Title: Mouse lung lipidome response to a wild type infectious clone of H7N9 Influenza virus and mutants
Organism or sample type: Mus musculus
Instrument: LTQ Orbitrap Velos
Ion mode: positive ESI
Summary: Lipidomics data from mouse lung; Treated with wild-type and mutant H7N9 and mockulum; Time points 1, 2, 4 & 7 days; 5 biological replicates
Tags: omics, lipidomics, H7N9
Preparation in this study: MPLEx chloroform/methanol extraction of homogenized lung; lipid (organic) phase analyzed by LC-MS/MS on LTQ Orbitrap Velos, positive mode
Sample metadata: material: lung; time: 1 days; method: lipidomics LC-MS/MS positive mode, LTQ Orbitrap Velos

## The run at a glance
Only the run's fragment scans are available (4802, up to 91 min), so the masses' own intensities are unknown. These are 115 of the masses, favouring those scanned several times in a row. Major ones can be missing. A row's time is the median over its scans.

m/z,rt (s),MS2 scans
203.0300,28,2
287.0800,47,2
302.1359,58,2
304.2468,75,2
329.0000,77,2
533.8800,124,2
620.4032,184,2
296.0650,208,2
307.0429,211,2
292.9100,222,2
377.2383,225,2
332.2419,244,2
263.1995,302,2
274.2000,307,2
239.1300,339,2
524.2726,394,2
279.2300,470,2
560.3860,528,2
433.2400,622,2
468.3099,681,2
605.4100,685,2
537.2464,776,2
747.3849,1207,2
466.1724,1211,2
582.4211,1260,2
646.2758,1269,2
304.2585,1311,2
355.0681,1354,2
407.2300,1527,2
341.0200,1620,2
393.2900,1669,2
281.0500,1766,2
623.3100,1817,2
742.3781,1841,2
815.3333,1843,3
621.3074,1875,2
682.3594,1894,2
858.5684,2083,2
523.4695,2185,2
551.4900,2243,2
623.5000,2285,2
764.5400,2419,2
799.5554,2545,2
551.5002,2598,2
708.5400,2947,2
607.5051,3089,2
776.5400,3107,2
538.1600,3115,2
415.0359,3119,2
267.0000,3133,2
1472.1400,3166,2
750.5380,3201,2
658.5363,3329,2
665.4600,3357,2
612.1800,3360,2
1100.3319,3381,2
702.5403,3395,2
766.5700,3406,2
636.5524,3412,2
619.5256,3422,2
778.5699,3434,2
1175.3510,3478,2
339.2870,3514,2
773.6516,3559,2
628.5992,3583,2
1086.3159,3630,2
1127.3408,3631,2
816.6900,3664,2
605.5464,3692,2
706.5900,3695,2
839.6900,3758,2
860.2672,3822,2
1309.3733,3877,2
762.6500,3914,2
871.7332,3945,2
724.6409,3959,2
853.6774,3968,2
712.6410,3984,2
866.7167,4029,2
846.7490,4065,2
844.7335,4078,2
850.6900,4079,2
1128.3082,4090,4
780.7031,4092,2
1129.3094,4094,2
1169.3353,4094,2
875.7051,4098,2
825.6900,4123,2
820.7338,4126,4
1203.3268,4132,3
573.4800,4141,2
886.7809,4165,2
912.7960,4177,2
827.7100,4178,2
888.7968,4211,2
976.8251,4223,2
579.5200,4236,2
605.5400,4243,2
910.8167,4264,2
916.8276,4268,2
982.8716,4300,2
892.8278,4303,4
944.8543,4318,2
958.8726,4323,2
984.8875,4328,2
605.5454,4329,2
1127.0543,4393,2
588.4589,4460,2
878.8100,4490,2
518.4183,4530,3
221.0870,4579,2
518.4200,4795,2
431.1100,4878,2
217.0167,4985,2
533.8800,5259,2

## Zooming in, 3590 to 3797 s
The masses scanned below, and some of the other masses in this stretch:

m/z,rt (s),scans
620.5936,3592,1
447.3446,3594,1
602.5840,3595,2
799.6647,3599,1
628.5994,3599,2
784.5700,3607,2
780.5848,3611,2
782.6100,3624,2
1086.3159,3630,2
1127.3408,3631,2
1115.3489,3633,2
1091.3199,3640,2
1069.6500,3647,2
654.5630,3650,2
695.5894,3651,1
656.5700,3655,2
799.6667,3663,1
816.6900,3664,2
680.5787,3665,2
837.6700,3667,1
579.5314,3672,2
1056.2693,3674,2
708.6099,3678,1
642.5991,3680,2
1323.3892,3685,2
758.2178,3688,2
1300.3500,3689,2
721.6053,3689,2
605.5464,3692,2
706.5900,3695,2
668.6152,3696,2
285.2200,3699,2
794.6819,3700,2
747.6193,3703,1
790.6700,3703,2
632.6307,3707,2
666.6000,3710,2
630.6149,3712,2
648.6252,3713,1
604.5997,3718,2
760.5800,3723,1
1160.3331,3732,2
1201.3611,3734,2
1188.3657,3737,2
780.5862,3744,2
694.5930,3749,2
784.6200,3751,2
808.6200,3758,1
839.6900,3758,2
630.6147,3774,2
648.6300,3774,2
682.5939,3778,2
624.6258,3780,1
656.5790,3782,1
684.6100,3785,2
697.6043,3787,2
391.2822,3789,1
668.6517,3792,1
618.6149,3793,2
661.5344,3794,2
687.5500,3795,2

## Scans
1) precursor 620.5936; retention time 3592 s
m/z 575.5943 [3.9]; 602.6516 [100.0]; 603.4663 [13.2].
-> Ion formula probably C40H78NO3+. Another ion of the same compound would help confirm this. Some main peaks are unassigned, so the spectrum may be mixed.

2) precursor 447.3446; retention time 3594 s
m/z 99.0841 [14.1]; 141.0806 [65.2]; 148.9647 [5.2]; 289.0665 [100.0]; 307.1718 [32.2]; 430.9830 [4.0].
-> Ion formula probably C28H47O4+. Some main peaks are unassigned, so the spectrum may be mixed.

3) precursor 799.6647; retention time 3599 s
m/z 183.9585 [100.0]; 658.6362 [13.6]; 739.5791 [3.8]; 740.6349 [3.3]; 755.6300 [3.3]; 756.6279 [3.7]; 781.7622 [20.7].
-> Ion formula probably C46H92N2O6P+. This scan alone may not settle the call. Some main peaks are unassigned, so the spectrum may be mixed.

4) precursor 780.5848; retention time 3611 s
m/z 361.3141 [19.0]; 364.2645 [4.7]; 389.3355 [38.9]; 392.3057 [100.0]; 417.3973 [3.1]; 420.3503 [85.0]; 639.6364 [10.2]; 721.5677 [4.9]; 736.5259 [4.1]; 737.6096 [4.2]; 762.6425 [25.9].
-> Ion formula probably C45H83NO7P+. This scan alone may not settle the call. Estimated probability 0.70.
Peak assignments: m/z 736.5259 C42H75NO7P+ (C3H8 lost)

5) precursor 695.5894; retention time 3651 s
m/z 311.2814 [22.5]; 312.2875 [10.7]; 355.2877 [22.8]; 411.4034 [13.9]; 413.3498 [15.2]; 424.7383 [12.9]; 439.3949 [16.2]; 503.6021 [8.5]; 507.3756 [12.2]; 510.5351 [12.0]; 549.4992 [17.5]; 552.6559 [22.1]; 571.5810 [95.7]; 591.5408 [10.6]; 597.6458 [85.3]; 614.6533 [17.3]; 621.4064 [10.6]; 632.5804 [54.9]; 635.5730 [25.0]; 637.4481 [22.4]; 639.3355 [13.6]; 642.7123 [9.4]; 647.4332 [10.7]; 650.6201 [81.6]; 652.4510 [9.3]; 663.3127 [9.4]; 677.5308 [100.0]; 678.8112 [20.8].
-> Composition C41H79N2O6+; not identified further. Another ion of the same compound would help confirm this.

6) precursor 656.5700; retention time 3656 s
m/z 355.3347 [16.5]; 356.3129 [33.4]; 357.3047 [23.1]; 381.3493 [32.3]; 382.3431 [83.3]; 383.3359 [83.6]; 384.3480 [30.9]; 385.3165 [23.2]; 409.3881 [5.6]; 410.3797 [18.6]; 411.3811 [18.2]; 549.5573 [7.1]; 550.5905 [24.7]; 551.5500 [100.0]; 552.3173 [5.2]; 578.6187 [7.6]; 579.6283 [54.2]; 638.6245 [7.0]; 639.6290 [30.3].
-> Ion formula probably C39H76NO6+. What was isolated is the M+2 isotope of that ion.

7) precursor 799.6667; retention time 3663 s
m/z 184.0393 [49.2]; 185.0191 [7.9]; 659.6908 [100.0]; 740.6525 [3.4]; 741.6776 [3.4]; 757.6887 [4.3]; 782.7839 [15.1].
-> Probably PE-Cer 44:2;O2, C46H91N2O6P, as [M+H]+. This scan alone may not settle the call. Estimated probability 0.80.
Peak assignments: m/z 184.0393 C11H6NO2+

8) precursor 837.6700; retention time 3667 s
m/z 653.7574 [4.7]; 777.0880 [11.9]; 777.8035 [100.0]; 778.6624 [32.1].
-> Ion formula probably C47H93N2NaO6P+. What was isolated is the M+2 isotope of that ion.

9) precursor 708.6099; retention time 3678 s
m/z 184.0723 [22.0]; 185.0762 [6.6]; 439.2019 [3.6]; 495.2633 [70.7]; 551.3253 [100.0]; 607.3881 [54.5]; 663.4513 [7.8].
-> Ion formula probably C43H82NO6+. The call may need more than this one scan. Some main peaks are unassigned, so the spectrum may be mixed.

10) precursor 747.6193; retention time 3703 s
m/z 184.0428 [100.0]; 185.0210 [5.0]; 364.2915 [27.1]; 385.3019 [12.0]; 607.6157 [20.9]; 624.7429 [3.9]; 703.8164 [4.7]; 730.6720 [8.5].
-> Ion formula probably C45H83N2O6+. Another ion of the same compound would help confirm this. Some main peaks are unassigned, so the spectrum may be mixed.

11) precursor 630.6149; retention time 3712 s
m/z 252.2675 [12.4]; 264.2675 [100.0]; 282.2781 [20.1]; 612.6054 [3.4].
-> C42H80NO2+; most likely C42H81NO3 as [M+H-H2O]+. No structure assigned. Estimated probability 1.00.
Peak assignments: m/z 252.2675 C17H34N+; m/z 264.2675 C18H34N+; m/z 282.2781 C18H36NO+

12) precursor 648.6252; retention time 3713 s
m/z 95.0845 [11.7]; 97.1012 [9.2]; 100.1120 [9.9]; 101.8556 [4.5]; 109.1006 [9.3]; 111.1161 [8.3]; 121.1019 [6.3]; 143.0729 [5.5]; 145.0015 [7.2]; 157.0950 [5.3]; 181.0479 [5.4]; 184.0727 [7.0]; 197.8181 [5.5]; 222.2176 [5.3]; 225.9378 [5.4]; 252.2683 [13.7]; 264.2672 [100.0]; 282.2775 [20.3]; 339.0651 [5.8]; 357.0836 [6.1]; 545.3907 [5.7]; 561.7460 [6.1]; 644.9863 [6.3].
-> The fragments point to ceramide: Cer 18:1;O2/24:1, C42H81NO3, [M+H]+.
Peak assignments: m/z 95.0845 C7H11+; m/z 97.1012 C7H13+; m/z 100.1120 C6H14N+; m/z 109.1006 C8H13+; m/z 111.1161 C8H15+; m/z 252.2683 C17H34N+; m/z 264.2672 C18H34N+; m/z 282.2775 C18H36NO+

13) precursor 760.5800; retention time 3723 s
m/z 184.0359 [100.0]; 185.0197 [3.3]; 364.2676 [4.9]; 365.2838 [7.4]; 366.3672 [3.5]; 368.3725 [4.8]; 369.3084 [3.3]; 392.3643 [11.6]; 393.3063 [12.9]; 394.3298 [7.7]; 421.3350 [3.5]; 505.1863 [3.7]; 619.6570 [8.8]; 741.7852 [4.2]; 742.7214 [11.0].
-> Composition C42H83NO8P+; not identified further. Estimated probability 0.96.
Peak assignments: m/z 184.0359 C4H11NO5P+; m/z 365.2838 C26H37O+; m/z 394.3298 C24H44NO3+

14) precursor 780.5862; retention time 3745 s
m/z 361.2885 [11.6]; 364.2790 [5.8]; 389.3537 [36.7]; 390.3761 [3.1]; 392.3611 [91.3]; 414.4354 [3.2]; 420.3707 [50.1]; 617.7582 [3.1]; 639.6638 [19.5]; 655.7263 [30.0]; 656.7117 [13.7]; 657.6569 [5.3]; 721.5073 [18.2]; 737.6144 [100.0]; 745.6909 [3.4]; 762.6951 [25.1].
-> Ion formula probably C45H83NO7P+. This scan alone may not settle the call.

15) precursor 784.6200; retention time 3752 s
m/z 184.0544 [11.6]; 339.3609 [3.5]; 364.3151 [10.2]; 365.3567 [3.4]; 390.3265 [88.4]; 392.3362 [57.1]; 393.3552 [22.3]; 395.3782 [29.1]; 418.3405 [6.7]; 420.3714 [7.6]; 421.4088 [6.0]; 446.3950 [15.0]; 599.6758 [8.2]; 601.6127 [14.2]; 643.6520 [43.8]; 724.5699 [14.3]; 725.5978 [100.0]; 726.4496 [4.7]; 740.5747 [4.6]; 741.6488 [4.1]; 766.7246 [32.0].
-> Composition C45H87NO7P+; not identified further. This scan alone may not settle the call.

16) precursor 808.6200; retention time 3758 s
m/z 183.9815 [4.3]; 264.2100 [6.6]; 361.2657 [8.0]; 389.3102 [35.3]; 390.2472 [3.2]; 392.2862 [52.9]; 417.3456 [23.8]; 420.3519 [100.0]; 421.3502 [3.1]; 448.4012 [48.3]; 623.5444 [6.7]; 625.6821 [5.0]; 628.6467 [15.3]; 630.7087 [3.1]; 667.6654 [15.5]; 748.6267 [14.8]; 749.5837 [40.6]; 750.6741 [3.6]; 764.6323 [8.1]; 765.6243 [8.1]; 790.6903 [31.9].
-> Ion formula probably C47H87NO7P+. This scan alone may not settle the call. Estimated probability 0.67.
Peak assignments: m/z 417.3456 C24H50O3P+; m/z 749.5837 C45H82O6P+ (C2H5NO lost); m/z 764.6323 C46H87NO5P+ (CO2 lost)

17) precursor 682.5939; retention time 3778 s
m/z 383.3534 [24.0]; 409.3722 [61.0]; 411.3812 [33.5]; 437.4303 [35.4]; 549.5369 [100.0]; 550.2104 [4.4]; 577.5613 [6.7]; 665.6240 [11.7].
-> Ion formula probably C41H80NO6+.
Peak assignments: m/z 411.3812 C26H51O3+; m/z 549.5369 C40H69+

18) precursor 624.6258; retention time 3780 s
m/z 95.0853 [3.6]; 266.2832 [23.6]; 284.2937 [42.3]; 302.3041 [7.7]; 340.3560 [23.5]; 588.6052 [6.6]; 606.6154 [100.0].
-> C40H82NO3+; most likely C40H81NO3 as [M+H]+. No structure assigned. Estimated probability 1.00. Class: Sphingolipids.
Peak assignments: m/z 266.2832 C18H36N+; m/z 284.2937 C18H38NO+; m/z 302.3041 C18H40NO2+; m/z 340.3560 C22H46NO+; m/z 588.6052 C40H78NO+ (2 H2O lost); m/z 606.6154 C40H80NO2+ (H2O lost)

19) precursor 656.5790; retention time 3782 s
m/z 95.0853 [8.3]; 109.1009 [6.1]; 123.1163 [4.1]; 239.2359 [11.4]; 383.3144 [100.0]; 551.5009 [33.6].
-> C39H78NO6+; most likely C39H74O6 as [M+NH4]+. No structure assigned. Estimated probability 0.98. Class: Glycerolipids.
Peak assignments: m/z 95.0853 C7H11+; m/z 109.1009 C8H13+; m/z 123.1163 C9H15+; m/z 239.2359 C16H31O+; m/z 383.3144 C23H43O4+; m/z 551.5009 C35H67O4+ (C4H11NO2 lost)

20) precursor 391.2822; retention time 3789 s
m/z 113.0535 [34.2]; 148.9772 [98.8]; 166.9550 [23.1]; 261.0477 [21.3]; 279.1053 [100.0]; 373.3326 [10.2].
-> Ion formula probably C24H39O4+. This scan alone may not settle the call. Some main peaks are unassigned, so the spectrum may be mixed.

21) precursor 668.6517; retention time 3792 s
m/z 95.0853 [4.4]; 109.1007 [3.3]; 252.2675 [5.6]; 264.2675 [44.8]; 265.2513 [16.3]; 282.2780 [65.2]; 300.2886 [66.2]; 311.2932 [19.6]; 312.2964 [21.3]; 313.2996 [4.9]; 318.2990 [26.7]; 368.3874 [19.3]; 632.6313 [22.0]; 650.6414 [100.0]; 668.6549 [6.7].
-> C42H86NO4+; most likely C42H85NO4 as [M+H]+. No structure assigned. Estimated probability 0.99.
Peak assignments: m/z 95.0853 C7H11+; m/z 252.2675 C17H34N+; m/z 264.2675 C18H34N+; m/z 265.2513 C18H33O+; m/z 282.2780 C18H36NO+; m/z 300.2886 C18H38NO2+; m/z 311.2932 C20H39O2+; m/z 318.2990 C18H40NO3+; m/z 368.3874 C24H50NO+; m/z 632.6313 C42H82NO2+ (2 H2O lost); m/z 650.6414 C42H84NO3+ (H2O lost); m/z 668.6549 precursor

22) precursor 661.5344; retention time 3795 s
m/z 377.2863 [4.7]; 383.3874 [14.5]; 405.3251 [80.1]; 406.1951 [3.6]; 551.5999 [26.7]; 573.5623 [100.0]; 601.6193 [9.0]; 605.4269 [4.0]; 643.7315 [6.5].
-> Composition C39H74NaO6+; not identified further. This scan alone may not settle the call.

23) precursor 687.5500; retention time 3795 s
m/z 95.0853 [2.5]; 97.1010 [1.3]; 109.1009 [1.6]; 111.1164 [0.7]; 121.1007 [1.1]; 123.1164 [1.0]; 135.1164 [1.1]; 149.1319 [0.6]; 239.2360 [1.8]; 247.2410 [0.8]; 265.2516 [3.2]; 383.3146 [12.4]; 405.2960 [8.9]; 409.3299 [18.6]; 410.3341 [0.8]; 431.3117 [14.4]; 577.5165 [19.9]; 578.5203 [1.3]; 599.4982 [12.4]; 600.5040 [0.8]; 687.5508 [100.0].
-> C41H76NaO6+; most likely C41H76O6 as [M+Na]+. No structure assigned. Estimated probability 0.96. Class: Glycerolipids.
Peak assignments: m/z 95.0853 C7H11+; m/z 97.1010 C7H13+; m/z 109.1009 C8H13+; m/z 121.1007 C9H13+; m/z 123.1164 C9H15+; m/z 135.1164 C10H15+; m/z 239.2360 C16H31O+; m/z 265.2516 C18H33O+; m/z 383.3146 C23H43O4+; m/z 405.2960 C23H42NaO4+; m/z 409.3299 C25H45O4+; m/z 431.3117 C25H44NaO4+; m/z 687.5508 precursor

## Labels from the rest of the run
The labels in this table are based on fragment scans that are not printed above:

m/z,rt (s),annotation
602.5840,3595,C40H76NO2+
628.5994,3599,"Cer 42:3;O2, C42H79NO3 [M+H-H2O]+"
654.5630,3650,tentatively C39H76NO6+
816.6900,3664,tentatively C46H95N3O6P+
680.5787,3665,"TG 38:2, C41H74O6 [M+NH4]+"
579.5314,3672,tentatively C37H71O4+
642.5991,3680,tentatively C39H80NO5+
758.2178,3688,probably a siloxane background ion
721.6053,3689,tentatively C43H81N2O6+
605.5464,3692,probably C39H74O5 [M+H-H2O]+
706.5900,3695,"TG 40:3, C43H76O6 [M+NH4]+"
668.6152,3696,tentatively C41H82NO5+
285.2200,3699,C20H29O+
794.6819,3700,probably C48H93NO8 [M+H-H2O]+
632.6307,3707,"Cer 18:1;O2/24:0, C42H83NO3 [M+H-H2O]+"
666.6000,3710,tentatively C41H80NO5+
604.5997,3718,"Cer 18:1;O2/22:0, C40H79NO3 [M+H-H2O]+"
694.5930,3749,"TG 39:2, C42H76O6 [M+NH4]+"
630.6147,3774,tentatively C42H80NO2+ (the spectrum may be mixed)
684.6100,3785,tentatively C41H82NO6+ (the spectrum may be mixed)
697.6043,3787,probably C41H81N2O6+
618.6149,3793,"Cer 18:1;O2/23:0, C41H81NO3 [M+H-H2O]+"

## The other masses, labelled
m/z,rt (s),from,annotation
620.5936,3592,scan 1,tentatively C40H78NO3+ (the spectrum may be mixed)
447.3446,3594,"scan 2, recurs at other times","tentatively C28H47O4+ (the spectrum may be mixed) (perhaps background, or a peak's tail)"
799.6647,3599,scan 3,tentatively C46H92N2O6P+ (the spectrum may be mixed)
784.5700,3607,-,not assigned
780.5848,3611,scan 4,tentatively C45H83NO7P+
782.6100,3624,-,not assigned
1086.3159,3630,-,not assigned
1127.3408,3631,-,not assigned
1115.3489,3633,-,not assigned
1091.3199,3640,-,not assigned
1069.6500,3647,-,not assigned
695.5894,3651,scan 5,probably C41H79N2O6+
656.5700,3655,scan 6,perhaps an isotope peak of C39H76NO6+
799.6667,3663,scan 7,"likely PE-Cer 44:2;O2, C46H91N2O6P [M+H]+"
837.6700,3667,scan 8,perhaps an isotope peak of C47H93N2NaO6P+
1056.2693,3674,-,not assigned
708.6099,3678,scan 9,tentatively C43H82NO6+ (the spectrum may be mixed)
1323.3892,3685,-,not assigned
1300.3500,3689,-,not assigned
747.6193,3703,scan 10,tentatively C45H83N2O6+ (the spectrum may be mixed)
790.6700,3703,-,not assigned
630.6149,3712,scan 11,probably C42H81NO3 [M+H-H2O]+
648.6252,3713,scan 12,"Cer 18:1;O2/24:1, C42H81NO3 [M+H]+"
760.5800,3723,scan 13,C42H83NO8P+
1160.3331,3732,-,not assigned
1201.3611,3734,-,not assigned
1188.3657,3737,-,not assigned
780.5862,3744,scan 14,tentatively C45H83NO7P+
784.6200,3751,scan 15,probably C45H87NO7P+
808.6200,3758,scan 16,tentatively C47H87NO7P+
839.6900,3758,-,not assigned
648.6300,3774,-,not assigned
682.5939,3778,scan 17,tentatively C41H80NO6+
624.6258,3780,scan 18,probably C40H81NO3 [M+H]+
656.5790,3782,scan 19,probably C39H74O6 [M+NH4]+
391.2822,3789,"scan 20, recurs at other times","tentatively C24H39O4+ (the spectrum may be mixed) (perhaps background, or a peak's tail)"
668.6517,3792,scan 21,probably C42H85NO4 [M+H]+
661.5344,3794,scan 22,probably C39H74NaO6+
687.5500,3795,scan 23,probably C41H76O6 [M+Na]+